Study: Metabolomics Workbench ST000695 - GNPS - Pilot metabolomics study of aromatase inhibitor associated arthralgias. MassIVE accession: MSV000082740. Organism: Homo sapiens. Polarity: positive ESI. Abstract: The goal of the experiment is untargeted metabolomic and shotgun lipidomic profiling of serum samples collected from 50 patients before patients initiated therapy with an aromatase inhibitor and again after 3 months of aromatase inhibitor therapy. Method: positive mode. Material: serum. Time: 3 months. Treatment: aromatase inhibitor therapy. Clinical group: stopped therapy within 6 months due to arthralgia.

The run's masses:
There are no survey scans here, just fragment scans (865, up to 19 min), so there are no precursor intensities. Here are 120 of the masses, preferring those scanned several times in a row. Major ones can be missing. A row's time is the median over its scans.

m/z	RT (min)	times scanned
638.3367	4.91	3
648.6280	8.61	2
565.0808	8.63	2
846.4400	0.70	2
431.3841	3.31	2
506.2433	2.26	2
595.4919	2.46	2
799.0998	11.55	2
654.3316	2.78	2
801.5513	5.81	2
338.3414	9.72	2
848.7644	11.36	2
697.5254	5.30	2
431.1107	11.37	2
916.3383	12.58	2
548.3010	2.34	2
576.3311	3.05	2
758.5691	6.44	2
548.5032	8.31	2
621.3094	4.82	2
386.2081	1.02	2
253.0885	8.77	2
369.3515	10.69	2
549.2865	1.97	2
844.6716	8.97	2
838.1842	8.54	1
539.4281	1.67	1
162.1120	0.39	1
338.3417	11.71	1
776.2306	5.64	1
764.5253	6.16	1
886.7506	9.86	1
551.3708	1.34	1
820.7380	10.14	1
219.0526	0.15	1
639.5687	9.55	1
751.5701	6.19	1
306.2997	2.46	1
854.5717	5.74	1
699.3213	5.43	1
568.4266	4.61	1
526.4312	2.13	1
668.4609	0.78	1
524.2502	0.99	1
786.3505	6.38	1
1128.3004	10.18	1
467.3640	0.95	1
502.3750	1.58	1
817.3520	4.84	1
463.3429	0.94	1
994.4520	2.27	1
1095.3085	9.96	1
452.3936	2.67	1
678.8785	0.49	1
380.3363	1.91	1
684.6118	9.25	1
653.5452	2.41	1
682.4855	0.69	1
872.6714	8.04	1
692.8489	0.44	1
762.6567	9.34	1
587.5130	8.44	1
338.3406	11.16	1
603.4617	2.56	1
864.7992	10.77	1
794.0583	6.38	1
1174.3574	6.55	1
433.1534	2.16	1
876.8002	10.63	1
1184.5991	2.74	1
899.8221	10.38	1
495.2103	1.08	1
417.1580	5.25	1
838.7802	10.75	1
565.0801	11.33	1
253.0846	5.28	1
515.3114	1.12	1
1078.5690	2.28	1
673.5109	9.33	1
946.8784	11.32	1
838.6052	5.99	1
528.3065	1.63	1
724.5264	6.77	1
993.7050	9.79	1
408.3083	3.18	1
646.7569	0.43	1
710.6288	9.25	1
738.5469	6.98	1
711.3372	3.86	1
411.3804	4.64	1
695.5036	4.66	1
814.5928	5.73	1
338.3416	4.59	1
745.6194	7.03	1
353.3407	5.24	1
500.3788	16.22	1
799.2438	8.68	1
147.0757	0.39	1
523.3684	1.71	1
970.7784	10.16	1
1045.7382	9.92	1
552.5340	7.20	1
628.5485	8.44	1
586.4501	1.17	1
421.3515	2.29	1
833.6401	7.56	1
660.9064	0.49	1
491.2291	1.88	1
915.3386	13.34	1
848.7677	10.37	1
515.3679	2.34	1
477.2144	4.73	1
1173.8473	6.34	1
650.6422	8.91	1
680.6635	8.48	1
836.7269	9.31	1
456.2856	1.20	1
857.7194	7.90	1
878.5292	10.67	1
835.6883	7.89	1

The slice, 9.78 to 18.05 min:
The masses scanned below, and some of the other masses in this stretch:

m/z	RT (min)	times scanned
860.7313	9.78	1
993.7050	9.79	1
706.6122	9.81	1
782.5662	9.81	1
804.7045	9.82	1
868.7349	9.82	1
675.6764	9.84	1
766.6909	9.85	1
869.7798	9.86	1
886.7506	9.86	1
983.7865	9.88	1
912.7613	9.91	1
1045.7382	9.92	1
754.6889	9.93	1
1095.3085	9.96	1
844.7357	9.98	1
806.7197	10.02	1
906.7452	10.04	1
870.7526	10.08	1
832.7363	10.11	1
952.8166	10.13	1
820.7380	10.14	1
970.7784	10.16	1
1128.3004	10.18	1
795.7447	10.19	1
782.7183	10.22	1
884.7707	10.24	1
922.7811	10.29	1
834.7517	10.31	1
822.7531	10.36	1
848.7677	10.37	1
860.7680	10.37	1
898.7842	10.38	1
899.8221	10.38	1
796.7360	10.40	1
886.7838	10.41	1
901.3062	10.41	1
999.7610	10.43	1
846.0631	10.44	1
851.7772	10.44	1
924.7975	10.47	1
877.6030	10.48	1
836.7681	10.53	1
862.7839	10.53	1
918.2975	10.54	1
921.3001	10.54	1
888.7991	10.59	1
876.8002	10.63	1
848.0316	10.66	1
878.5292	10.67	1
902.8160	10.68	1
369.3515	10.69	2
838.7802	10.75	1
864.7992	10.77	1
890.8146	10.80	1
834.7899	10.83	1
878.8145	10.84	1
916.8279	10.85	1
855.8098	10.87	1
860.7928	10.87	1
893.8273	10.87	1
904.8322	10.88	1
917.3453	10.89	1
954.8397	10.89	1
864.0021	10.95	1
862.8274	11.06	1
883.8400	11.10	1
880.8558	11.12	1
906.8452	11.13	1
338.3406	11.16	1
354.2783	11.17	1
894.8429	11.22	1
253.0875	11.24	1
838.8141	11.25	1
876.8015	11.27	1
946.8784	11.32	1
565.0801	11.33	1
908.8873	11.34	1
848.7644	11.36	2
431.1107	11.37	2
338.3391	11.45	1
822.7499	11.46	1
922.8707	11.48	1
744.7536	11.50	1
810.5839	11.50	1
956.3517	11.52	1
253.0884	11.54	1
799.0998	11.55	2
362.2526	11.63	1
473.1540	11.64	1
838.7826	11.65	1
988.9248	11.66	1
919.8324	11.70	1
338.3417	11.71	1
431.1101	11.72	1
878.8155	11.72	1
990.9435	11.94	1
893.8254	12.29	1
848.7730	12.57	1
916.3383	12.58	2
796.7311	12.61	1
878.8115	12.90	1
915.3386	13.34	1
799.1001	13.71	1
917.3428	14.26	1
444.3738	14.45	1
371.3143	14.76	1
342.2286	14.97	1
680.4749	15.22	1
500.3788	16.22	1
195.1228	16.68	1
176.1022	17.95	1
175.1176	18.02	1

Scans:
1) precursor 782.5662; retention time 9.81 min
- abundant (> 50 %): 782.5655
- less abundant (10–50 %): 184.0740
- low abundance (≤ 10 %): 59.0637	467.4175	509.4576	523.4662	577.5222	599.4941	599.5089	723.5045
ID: Tentative composition C44H81NO8P+. Estimated probability 0.66. Likely class: Glycerophospholipids.
Peaks:
184.0740 C5H15NO4P+
509.4576 C32H61O4+
577.5222 C37H69O4+
782.5655 C44H81NO8P+ (precursor)

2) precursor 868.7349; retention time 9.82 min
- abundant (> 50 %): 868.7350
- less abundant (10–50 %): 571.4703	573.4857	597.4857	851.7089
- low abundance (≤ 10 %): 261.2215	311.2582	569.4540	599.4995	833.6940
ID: [M+NH4]+ of TG 52:6, C55H94O6 (rule-based lipid annotation).
Peaks:
261.2215 C18H29O+
571.4703 C37H63O4+
573.4857 C37H65O4+
597.4857 C39H65O4+
851.7089 C55H95O6+ (loss of NH3)
868.7350 C55H98NO6+ (precursor)

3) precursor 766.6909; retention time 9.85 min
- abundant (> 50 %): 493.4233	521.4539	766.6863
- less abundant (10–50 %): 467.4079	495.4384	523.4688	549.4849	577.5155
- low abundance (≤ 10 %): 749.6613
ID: Level 3: TG 44:1 | C47H88O6 | [M+NH4]+. Only the total of carbons and double bonds is known.
Peaks:
467.4079 C29H55O4+
493.4233 C31H57O4+
495.4384 C31H59O4+
521.4539 C33H61O4+
549.4849 C35H65O4+
766.6863 C47H92NO6+ (precursor)

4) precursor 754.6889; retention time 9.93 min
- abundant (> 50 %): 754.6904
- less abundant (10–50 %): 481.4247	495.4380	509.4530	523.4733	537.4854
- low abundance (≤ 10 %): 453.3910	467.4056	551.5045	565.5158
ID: [M+NH4]+ of TG 43:0, C46H88O6 (rule-based lipid annotation). Sum composition; the individual chains are not resolved.
Peaks:
481.4247 C30H57O4+
523.4733 C33H63O4+
537.4854 C34H65O4+
551.5045 C35H67O4+
754.6904 C46H92NO6+ (precursor)

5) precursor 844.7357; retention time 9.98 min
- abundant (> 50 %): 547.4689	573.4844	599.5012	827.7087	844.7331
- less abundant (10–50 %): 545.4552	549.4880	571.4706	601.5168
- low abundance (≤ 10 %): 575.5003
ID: [M+NH4]+ of TG 50:4, C53H94O6 (rule-based lipid annotation). Sum composition; the individual chains are not resolved.
Peaks:
545.4552 C35H61O4+
549.4880 C35H65O4+
571.4706 C37H63O4+
575.5003 C37H67O4+
599.5012 C39H67O4+
601.5168 C39H69O4+
827.7087 C53H95O6+ (loss of NH3)
844.7331 C53H98NO6+ (precursor)

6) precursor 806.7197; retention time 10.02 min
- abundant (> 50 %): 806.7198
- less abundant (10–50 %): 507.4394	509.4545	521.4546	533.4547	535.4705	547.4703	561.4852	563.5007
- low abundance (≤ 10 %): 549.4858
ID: [M+NH4]+ of TG 47:2, C50H92O6 (rule-based lipid annotation).
Peaks:
507.4394 C32H59O4+
509.4545 C32H61O4+
521.4546 C33H61O4+
533.4547 C34H61O4+
535.4705 C34H63O4+
547.4703 C35H63O4+
549.4858 C35H65O4+
561.4852 C36H65O4+
563.5007 C36H67O4+
806.7198 C50H96NO6+ (precursor)

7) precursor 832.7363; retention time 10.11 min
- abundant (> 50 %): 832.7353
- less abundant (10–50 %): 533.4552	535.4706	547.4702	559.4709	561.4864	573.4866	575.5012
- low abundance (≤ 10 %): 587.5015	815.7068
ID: triacylglycerol; TG 49:3; C52H94O6; [M+NH4]+. Sum composition; the individual chains are not resolved.
Peaks:
533.4552 C34H61O4+
535.4706 C34H63O4+
547.4702 C35H63O4+
559.4709 C36H63O4+
561.4864 C36H65O4+
573.4866 C37H65O4+
575.5012 C37H67O4+
587.5015 C38H67O4+
832.7353 C52H98NO6+ (precursor)

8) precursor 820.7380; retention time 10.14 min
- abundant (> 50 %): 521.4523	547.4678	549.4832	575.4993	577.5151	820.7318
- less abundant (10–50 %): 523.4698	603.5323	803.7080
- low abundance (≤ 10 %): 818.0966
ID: Level 3: TG 48:2 | C51H94O6 | [M+NH4]+. Sum composition; the individual chains are not resolved.
Peaks:
523.4698 C33H63O4+
603.5323 C39H71O4+
803.7080 C51H95O6+ (loss of NH3)
820.7318 C51H98NO6+ (precursor)

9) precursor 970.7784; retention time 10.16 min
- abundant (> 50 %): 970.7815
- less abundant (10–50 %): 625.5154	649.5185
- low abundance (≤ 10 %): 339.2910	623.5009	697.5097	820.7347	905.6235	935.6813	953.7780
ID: Composition C63H104NO6+; not identified further. Estimated probability 0.98. Likely class: Glycerolipids.
Peaks:
339.2910 C21H39O3+
623.5009 C41H67O4+
649.5185 C43H69O4+
697.5097 C46H67NO4+•
953.7780 C63H103NO5+•
970.7815 C63H104NO6+ (precursor)

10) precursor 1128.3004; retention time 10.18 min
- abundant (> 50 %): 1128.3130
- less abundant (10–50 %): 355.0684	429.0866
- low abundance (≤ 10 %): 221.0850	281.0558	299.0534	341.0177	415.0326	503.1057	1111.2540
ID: Likely siloxane background ion. Estimated probability 0.95.

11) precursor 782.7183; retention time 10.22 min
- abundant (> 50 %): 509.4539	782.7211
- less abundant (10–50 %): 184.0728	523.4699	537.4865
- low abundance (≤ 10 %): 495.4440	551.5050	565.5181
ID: Level 3: TG 45:0 | C48H92O6 | [M+NH4]+.
Peaks:
495.4440 C31H59O4+
509.4539 C32H61O4+
523.4699 C33H63O4+
537.4865 C34H65O4+
551.5050 C35H67O4+
565.5181 C36H69O4+
782.7211 C48H96NO6+ (precursor)

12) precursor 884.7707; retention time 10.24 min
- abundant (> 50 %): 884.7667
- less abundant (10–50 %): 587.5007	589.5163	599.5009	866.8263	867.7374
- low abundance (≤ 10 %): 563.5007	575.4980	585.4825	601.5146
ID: Composition C56H102NO6+; not identified further.

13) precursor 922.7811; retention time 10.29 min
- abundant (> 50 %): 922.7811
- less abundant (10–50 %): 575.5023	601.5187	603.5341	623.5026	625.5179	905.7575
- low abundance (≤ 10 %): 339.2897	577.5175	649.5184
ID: Lipid: TG 56:7 (C59H100O6, [M+NH4]+).
Peaks:
339.2897 C21H39O3+
575.5023 C37H67O4+
577.5175 C37H69O4+
601.5187 C39H69O4+
603.5341 C39H71O4+
623.5026 C41H67O4+
625.5179 C41H69O4+
649.5184 C43H69O4+
905.7575 C59H101O6+ (loss of NH3)
922.7811 C59H104NO6+ (precursor)

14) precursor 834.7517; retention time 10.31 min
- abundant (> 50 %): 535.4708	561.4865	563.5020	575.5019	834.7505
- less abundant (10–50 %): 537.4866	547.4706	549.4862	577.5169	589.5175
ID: [M+NH4]+ of TG 49:2, C52H96O6 (rule-based lipid annotation).
Peaks:
535.4708 C34H63O4+
537.4866 C34H65O4+
547.4706 C35H63O4+
549.4862 C35H65O4+
561.4865 C36H65O4+
563.5020 C36H67O4+
575.5019 C37H67O4+
577.5169 C37H69O4+
589.5175 C38H69O4+
834.7505 C52H100NO6+ (precursor)

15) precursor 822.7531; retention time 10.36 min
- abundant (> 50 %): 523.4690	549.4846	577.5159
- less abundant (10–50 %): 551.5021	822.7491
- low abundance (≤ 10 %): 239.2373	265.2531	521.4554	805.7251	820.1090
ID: [M+NH4]+ of TG 48:1, C51H96O6 (rule-based lipid annotation).
Peaks:
521.4554 C33H61O4+
551.5021 C35H67O4+
805.7251 C51H97O6+ (loss of NH3)
822.7491 C51H100NO6+ (precursor)

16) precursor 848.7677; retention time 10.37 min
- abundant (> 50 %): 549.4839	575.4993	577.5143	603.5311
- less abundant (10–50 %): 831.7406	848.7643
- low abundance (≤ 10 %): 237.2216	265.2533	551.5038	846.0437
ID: triacylglycerol; TG 50:2; C53H98O6; [M+NH4]+.
Peaks:
265.2533 C18H33O+
551.5038 C35H67O4+
831.7406 C53H99O6+ (loss of NH3)
848.7643 C53H102NO6+ (precursor)

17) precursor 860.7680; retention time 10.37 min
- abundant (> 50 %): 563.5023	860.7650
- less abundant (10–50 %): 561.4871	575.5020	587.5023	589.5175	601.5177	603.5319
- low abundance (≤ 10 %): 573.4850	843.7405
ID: [M+NH4]+ of TG 51:3, C54H98O6 (rule-based lipid annotation).
Peaks:
561.4871 C36H65O4+
563.5023 C36H67O4+
573.4850 C37H65O4+
575.5020 C37H67O4+
587.5023 C38H67O4+
589.5175 C38H69O4+
601.5177 C39H69O4+
603.5319 C39H71O4+
843.7405 C54H99O6+ (loss of NH3)
860.7650 C54H102NO6+ (precursor)

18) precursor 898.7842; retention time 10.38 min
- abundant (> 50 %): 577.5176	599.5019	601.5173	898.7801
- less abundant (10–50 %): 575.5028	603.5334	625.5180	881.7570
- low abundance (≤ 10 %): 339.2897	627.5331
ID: [M+NH4]+ of TG 54:5, C57H100O6 (rule-based lipid annotation). Only the total of carbons and double bonds is known.
Peaks:
339.2897 C21H39O3+
575.5028 C37H67O4+
577.5176 C37H69O4+
599.5019 C39H67O4+
601.5173 C39H69O4+
603.5334 C39H71O4+
625.5180 C41H69O4+
627.5331 C41H71O4+
881.7570 C57H101O6+ (loss of NH3)
898.7801 C57H104NO6+ (precursor)

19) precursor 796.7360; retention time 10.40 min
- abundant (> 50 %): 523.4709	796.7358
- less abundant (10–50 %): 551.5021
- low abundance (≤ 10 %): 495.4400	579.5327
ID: Level 3: TG 46:0 | C49H94O6 | [M+NH4]+. Only the total of carbons and double bonds is known.
Peaks:
523.4709 C33H63O4+
551.5021 C35H67O4+
796.7358 C49H98NO6+ (precursor)

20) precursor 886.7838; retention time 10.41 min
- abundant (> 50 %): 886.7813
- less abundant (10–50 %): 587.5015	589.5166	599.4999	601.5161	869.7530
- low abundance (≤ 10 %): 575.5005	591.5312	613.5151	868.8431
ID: Composition C56H104NO6+; not identified further. Estimated probability 1.00. Likely class: Glycerolipids.
Peaks:
575.5005 C37H67O4+
587.5015 C38H67O4+
589.5166 C38H69O4+
601.5161 C39H69O4+
886.7813 C56H104NO6+ (precursor)

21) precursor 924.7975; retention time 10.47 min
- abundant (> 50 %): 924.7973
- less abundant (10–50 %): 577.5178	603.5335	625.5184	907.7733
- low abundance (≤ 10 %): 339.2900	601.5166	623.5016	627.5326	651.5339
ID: [M+NH4]+ of TG 56:6, C59H102O6 (rule-based lipid annotation). Only the total of carbons and double bonds is known.
Peaks:
339.2900 C21H39O3+
577.5178 C37H69O4+
601.5166 C39H69O4+
603.5335 C39H71O4+
623.5016 C41H67O4+
625.5184 C41H69O4+
627.5326 C41H71O4+
651.5339 C43H71O4+
907.7733 C59H103O6+ (loss of NH3)
924.7973 C59H106NO6+ (precursor)

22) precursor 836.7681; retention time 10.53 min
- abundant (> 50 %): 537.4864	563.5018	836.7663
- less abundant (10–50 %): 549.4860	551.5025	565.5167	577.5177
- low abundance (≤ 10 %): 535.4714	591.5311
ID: triacylglycerol; TG 49:1; C52H98O6; [M+NH4]+.
Peaks:
537.4864 C34H65O4+
549.4860 C35H65O4+
551.5025 C35H67O4+
563.5018 C36H67O4+
565.5167 C36H69O4+
577.5177 C37H69O4+
836.7663 C52H102NO6+ (precursor)

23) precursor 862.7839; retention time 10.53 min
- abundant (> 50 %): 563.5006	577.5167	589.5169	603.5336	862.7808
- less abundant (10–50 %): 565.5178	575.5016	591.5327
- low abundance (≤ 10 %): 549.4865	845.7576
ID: Level 3: TG 51:2 | C54H100O6 | [M+NH4]+.
Peaks:
549.4865 C35H65O4+
563.5006 C36H67O4+
565.5178 C36H69O4+
575.5016 C37H67O4+
577.5167 C37H69O4+
589.5169 C38H69O4+
591.5327 C38H71O4+
603.5336 C39H71O4+
845.7576 C54H101O6+ (loss of NH3)
862.7808 C54H104NO6+ (precursor)

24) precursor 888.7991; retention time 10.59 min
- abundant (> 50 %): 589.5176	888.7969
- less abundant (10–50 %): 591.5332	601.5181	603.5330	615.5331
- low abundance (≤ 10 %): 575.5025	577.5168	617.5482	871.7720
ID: triacylglycerol; TG 53:3; C56H102O6; [M+NH4]+. Only the total of carbons and double bonds is known.
Peaks:
575.5025 C37H67O4+
577.5168 C37H69O4+
589.5176 C38H69O4+
591.5332 C38H71O4+
601.5181 C39H69O4+
603.5330 C39H71O4+
615.5331 C40H71O4+
617.5482 C40H73O4+
871.7720 C56H103O6+ (loss of NH3)
888.7969 C56H106NO6+ (precursor)

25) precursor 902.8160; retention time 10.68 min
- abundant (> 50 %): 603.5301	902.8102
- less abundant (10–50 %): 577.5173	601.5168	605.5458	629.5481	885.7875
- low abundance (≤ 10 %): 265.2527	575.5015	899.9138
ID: triacylglycerol; TG 54:3; C57H104O6; [M+NH4]+. Sum composition; the individual chains are not resolved.
Peaks:
575.5015 C37H67O4+
577.5173 C37H69O4+
601.5168 C39H69O4+
629.5481 C41H73O4+
885.7875 C57H105O6+ (loss of NH3)
902.8102 C57H108NO6+ (precursor)

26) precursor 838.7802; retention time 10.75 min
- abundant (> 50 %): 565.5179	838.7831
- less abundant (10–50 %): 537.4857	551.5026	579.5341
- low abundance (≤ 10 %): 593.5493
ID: Lipid: TG 49:0 (C52H100O6, [M+NH4]+). Sum composition; the individual chains are not resolved.
Peaks:
537.4857 C34H65O4+
551.5026 C35H67O4+
565.5179 C36H69O4+
579.5341 C37H71O4+
838.7831 C52H104NO6+ (precursor)

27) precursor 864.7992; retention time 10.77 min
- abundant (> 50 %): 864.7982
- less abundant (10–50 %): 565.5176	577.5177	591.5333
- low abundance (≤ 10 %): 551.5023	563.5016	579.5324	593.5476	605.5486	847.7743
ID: Lipid: TG 51:1 (C54H102O6, [M+NH4]+). Only the total of carbons and double bonds is known.
Peaks:
551.5023 C35H67O4+
563.5016 C36H67O4+
565.5176 C36H69O4+
577.5177 C37H69O4+
579.5324 C37H71O4+
591.5333 C38H71O4+
605.5486 C39H73O4+
864.7982 C54H106NO6+ (precursor)

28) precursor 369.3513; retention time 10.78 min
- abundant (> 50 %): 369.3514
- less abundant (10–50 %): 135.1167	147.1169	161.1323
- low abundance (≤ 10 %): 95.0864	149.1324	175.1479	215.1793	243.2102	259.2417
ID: Composition C27H45+; not identified further. Estimated probability 1.00. Likely class: Steroids and steroid derivatives.
Peaks:
95.0864 C7H11+
135.1167 C10H15+
147.1169 C11H15+
149.1324 C11H17+
161.1323 C12H17+
175.1479 C13H19+ (loss of C14H26)
215.1793 C16H23+ (loss of C11H22)
243.2102 C18H27+ (loss of C9H18)
259.2417 C19H31+ (loss of C8H14)
369.3514 C27H45+ (precursor)

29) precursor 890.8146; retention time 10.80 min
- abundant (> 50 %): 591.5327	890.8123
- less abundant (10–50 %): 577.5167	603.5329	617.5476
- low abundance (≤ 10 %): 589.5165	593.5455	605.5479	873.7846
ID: triacylglycerol; TG 53:2; C56H104O6; [M+NH4]+. Sum composition; the individual chains are not resolved.
Peaks:
577.5167 C37H69O4+
589.5165 C38H69O4+
591.5327 C38H71O4+
603.5329 C39H71O4+
605.5479 C39H73O4+
617.5476 C40H73O4+
890.8123 C56H108NO6+ (precursor)

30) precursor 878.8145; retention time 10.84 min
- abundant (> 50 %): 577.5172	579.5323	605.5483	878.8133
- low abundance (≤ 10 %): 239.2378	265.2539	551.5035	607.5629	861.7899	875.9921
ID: Level 3: TG 52:1 | C55H104O6 | [M+NH4]+. Only the total of carbons and double bonds is known.
Peaks:
551.5035 C35H67O4+
577.5172 C37H69O4+
579.5323 C37H71O4+
605.5483 C39H73O4+
861.7899 C55H105O6+ (loss of NH3)
878.8133 C55H108NO6+ (precursor)

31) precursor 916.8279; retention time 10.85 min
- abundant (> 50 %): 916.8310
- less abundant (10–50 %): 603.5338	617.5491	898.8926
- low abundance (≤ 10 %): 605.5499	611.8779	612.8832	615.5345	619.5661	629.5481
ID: Level 3: TG 55:3 | C58H106O6 | [M+NH4]+. Sum composition; the individual chains are not resolved.
Peaks:
603.5338 C39H71O4+
605.5499 C39H73O4+
615.5345 C40H71O4+
617.5491 C40H73O4+
619.5661 C40H75O4+
629.5481 C41H73O4+
916.8310 C58H110NO6+ (precursor)

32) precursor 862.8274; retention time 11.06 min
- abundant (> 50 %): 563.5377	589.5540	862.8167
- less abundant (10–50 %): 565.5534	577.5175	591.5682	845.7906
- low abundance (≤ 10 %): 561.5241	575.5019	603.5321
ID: Tentative composition C55H108NO5+.
Peaks:
561.5241 C37H69O3+
563.5377 C37H71O3+
565.5534 C37H73O3+
577.5175 C37H69O4+
589.5540 C39H73O3+
591.5682 C39H75O3+
862.8167 C55H108NO5+ (precursor)

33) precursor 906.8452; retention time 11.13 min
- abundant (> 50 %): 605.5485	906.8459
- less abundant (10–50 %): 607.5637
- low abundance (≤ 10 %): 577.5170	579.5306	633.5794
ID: [M+NH4]+ of TG 54:1, C57H108O6 (rule-based lipid annotation). Sum composition; the individual chains are not resolved.
Peaks:
577.5170 C37H69O4+
605.5485 C39H73O4+
607.5637 C39H75O4+
633.5794 C41H77O4+
906.8459 C57H112NO6+ (precursor)

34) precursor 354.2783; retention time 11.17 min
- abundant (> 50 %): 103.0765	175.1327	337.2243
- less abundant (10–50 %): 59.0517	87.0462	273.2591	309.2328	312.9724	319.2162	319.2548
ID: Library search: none. No confident formula. Fragments with one fitting formula: 103.0765 C5H11O2+.

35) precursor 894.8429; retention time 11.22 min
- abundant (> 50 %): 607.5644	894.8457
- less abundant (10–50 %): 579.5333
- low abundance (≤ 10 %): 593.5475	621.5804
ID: Level 3: TG 53:0 | C56H108O6 | [M+NH4]+.
Peaks:
579.5333 C37H71O4+
593.5475 C38H73O4+
607.5644 C39H75O4+
621.5804 C40H77O4+
894.8457 C56H112NO6+ (precursor)

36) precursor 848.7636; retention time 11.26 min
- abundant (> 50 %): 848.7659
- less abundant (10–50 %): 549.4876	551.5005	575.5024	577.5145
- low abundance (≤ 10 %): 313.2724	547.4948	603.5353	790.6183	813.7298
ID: [M+NH4]+ of TG 50:2, C53H98O6 (rule-based lipid annotation). Only the total of carbons and double bonds is known.
Peaks:
549.4876 C35H65O4+
551.5005 C35H67O4+
575.5024 C37H67O4+
603.5353 C39H71O4+
848.7659 C53H102NO6+ (precursor)

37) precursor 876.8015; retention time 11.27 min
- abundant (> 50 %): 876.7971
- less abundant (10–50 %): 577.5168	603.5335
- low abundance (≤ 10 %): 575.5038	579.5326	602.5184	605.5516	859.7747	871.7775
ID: triacylglycerol; TG 52:2; C55H102O6; [M+NH4]+. Sum composition; the individual chains are not resolved.
Peaks:
575.5038 C37H67O4+
577.5168 C37H69O4+
579.5326 C37H71O4+
603.5335 C39H71O4+
876.7971 C55H106NO6+ (precursor)

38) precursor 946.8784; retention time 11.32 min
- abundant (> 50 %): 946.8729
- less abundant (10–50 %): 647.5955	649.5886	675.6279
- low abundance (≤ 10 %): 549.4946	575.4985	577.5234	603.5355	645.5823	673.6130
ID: Level 3: TG 57:2 | C60H112O6 | [M+NH4]+. Sum composition; the individual chains are not resolved.
Peaks:
577.5234 C37H69O4+
603.5355 C39H71O4+
645.5823 C42H77O4+
647.5955 C42H79O4+
673.6130 C44H81O4+
675.6279 C44H83O4+
946.8729 C60H116NO6+ (precursor)

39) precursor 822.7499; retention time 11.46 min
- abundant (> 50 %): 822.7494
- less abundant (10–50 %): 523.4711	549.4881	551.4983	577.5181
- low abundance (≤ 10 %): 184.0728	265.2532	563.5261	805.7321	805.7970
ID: Level 3: TG 48:1 | C51H96O6 | [M+NH4]+.
Peaks:
523.4711 C33H63O4+
549.4881 C35H65O4+
577.5181 C37H69O4+
822.7494 C51H100NO6+ (precursor)

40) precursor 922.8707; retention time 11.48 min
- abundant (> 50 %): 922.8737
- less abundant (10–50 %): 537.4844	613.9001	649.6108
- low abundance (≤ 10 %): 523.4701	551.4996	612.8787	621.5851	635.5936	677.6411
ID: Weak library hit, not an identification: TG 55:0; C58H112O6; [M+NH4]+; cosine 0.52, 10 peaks. No confident formula.

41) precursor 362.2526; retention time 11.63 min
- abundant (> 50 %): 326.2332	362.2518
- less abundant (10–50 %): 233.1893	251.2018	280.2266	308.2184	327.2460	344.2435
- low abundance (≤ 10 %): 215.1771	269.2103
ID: C18H36NO6+; most likely C18H35NO6 as [M+H]+. No structure assigned. Estimated probability 0.98. Likely class: Carboxylic acids and derivatives.
Peaks:
233.1893 C16H25O+
251.2018 C16H27O2+
269.2103 C16H29O3+ (loss of C2H7NO3)
280.2266 C17H30NO2+
326.2332 C18H32NO4+ (loss of 2 H2O)
344.2435 C18H34NO5+ (loss of H2O)
362.2518 C18H36NO6+ (precursor)
Structure candidates for C18H35NO6 [M+H]+, most likely first:
O=C(O)CNC(=O)CCCCCCCC(O)C(O)CCCCCCO (in silico) 19%
none of these 81%

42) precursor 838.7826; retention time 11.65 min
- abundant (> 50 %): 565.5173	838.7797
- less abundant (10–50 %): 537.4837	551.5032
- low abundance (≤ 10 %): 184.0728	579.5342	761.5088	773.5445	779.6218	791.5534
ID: triacylglycerol; TG 49:0; C52H100O6; [M+NH4]+. Sum composition; the individual chains are not resolved.
Peaks:
551.5032 C35H67O4+
565.5173 C36H69O4+
579.5342 C37H71O4+
838.7797 C52H104NO6+ (precursor)

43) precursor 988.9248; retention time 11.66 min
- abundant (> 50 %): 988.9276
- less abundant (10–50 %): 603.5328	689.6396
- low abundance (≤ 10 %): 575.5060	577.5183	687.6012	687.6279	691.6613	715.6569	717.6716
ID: triacylglycerol; TG 60:2; C63H118O6; [M+NH4]+. Only the total of carbons and double bonds is known.
Peaks:
575.5060 C37H67O4+
577.5183 C37H69O4+
603.5328 C39H71O4+
687.6279 C45H83O4+
691.6613 C45H87O4+
715.6569 C47H87O4+
988.9276 C63H122NO6+ (precursor)

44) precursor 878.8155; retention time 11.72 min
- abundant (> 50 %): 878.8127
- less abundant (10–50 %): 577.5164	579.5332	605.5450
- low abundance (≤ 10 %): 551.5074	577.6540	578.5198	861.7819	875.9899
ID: Composition C55H108NO6+; not identified further. Estimated probability 1.00. Likely class: Glycerolipids.
Peaks:
577.5164 C37H69O4+
579.5332 C37H71O4+
878.8127 C55H108NO6+ (precursor)

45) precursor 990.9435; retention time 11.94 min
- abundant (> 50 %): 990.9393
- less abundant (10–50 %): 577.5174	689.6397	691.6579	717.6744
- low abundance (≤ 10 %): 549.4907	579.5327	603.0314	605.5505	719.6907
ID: Level 3: TG 60:1 | C63H120O6 | [M+NH4]+.
Peaks:
549.4907 C35H65O4+
577.5174 C37H69O4+
579.5327 C37H71O4+
605.5505 C39H73O4+
691.6579 C45H87O4+
717.6744 C47H89O4+
719.6907 C47H91O4+
990.9393 C63H124NO6+ (precursor)

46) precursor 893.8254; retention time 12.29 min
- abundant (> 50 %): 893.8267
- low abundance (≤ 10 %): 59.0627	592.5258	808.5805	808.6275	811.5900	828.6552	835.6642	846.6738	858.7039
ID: Tentative composition C55H109N2O6+. This ion alone may not settle the call.

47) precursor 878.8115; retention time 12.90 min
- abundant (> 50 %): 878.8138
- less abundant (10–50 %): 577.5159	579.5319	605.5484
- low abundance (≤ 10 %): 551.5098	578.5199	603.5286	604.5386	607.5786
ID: Lipid: TG 52:1 (C55H104O6, [M+NH4]+).
Peaks:
579.5319 C37H71O4+
605.5484 C39H73O4+
878.8138 C55H108NO6+ (precursor)

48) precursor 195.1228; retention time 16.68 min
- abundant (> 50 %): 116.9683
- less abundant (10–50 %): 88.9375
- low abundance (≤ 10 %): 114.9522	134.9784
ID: Likely inorganic or metal-containing ion. Estimated probability 0.80.

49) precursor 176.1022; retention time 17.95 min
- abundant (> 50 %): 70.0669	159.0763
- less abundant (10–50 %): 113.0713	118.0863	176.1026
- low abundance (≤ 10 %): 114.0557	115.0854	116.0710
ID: Level 2: Citrulline | C6H13N3O3 | [M+H]+ | NC(=O)NCCCC(N)C(=O)O. (Organic acids and derivatives > Carboxylic acids and derivatives).
Peaks:
113.0713 C5H9N2O+ (loss of CH5NO2)
114.0557 C5H8NO2+ (loss of CH6N2O)
116.0710 C5H10NO2+ (loss of CH4N2O)
118.0863 C5H12NO2+ (loss of CH2N2O)
159.0763 C6H11N2O3+ (loss of NH3)
176.1026 C6H14N3O3+ (precursor)

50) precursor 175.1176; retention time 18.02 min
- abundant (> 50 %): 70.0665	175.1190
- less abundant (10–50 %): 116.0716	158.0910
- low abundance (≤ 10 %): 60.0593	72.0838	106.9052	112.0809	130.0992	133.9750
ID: Level 2: Arginine | C6H14N4O2 | [M+H]+ | NC(N)=NCCCC(N)C(=O)O A positional isomer or stereoisomer could give the same spectrum. (Organic acids and derivatives > Carboxylic acids and derivatives).
Peaks:
70.0665 C4H8N+ (loss of C2H7N3O2)
116.0716 C5H10NO2+ (loss of CH5N3)
175.1190 C6H15N4O2+ (precursor)

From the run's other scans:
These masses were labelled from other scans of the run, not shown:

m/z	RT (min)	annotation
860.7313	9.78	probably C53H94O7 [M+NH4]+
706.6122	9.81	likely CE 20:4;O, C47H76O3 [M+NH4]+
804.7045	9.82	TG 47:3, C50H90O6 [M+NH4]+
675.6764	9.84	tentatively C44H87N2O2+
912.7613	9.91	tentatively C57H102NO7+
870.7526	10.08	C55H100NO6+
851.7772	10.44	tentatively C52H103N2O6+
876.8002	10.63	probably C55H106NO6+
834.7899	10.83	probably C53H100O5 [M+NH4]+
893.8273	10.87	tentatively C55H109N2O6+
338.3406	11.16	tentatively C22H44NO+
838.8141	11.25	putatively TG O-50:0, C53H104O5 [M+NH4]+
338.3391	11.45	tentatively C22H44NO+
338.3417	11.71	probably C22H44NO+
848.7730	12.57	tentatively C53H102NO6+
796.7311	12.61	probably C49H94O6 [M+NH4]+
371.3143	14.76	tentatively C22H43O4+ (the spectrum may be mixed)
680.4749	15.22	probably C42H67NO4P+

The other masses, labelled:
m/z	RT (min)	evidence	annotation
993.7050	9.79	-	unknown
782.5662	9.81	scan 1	tentatively C44H81NO8P+
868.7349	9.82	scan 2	TG 52:6, C55H94O6 [M+NH4]+
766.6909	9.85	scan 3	TG 44:1, C47H88O6 [M+NH4]+
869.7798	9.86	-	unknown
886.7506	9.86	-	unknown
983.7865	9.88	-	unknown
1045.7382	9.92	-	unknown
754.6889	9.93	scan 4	TG 43:0, C46H88O6 [M+NH4]+
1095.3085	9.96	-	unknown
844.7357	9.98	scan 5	TG 50:4, C53H94O6 [M+NH4]+
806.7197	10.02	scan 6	TG 47:2, C50H92O6 [M+NH4]+
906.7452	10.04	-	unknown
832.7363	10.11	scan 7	TG 49:3, C52H94O6 [M+NH4]+
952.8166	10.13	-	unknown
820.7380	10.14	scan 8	TG 48:2, C51H94O6 [M+NH4]+
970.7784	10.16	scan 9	C63H104NO6+
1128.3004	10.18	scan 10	probably a siloxane background ion
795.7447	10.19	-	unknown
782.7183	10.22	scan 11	TG 45:0, C48H92O6 [M+NH4]+
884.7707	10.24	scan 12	probably C56H102NO6+
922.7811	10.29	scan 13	TG 56:7, C59H100O6 [M+NH4]+
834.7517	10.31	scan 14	TG 49:2, C52H96O6 [M+NH4]+
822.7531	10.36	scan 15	TG 48:1, C51H96O6 [M+NH4]+
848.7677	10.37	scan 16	TG 50:2, C53H98O6 [M+NH4]+
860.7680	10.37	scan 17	TG 51:3, C54H98O6 [M+NH4]+
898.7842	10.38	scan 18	TG 54:5, C57H100O6 [M+NH4]+
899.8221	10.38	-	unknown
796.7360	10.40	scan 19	TG 46:0, C49H94O6 [M+NH4]+
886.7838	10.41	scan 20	C56H104NO6+
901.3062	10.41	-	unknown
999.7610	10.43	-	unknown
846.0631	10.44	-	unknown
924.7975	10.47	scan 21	TG 56:6, C59H102O6 [M+NH4]+
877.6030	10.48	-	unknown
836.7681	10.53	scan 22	TG 49:1, C52H98O6 [M+NH4]+
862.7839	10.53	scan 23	TG 51:2, C54H100O6 [M+NH4]+
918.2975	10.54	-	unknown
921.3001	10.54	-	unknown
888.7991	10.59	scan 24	TG 53:3, C56H102O6 [M+NH4]+
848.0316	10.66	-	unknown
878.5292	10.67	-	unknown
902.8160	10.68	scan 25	TG 54:3, C57H104O6 [M+NH4]+
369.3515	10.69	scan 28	C27H45+
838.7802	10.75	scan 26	TG 49:0, C52H100O6 [M+NH4]+
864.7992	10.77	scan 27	TG 51:1, C54H102O6 [M+NH4]+
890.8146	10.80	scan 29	TG 53:2, C56H104O6 [M+NH4]+
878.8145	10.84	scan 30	TG 52:1, C55H104O6 [M+NH4]+
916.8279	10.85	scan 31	TG 55:3, C58H106O6 [M+NH4]+
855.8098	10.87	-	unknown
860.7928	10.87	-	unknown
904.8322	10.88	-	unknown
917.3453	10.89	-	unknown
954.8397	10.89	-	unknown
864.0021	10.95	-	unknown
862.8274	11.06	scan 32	tentatively C55H108NO5+
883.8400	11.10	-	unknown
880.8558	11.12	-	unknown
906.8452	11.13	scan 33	TG 54:1, C57H108O6 [M+NH4]+
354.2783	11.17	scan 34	unknown
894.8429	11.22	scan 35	TG 53:0, C56H108O6 [M+NH4]+
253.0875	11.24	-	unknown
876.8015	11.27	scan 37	TG 52:2, C55H102O6 [M+NH4]+
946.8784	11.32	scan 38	TG 57:2, C60H112O6 [M+NH4]+
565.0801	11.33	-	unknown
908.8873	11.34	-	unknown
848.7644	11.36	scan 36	TG 50:2, C53H98O6 [M+NH4]+
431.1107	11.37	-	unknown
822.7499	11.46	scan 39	TG 48:1, C51H96O6 [M+NH4]+
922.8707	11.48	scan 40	unknown
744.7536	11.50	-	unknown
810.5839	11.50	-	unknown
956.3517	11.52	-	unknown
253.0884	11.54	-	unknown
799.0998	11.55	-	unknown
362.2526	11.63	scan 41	probably C18H35NO6 [M+H]+
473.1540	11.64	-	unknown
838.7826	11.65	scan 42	TG 49:0, C52H100O6 [M+NH4]+
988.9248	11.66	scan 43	TG 60:2, C63H118O6 [M+NH4]+
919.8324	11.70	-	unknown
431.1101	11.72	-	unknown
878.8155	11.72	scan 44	C55H108NO6+
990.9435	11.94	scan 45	TG 60:1, C63H120O6 [M+NH4]+
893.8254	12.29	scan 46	tentatively C55H109N2O6+
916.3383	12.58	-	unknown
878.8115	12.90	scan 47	TG 52:1, C55H104O6 [M+NH4]+
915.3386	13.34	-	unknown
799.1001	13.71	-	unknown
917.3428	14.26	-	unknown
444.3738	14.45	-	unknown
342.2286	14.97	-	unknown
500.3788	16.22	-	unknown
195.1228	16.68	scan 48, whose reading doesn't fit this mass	unknown
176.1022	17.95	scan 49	putatively Citrulline, C6H13N3O3 [M+H]+
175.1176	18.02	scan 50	putatively Arginine, C6H14N4O2 [M+H]+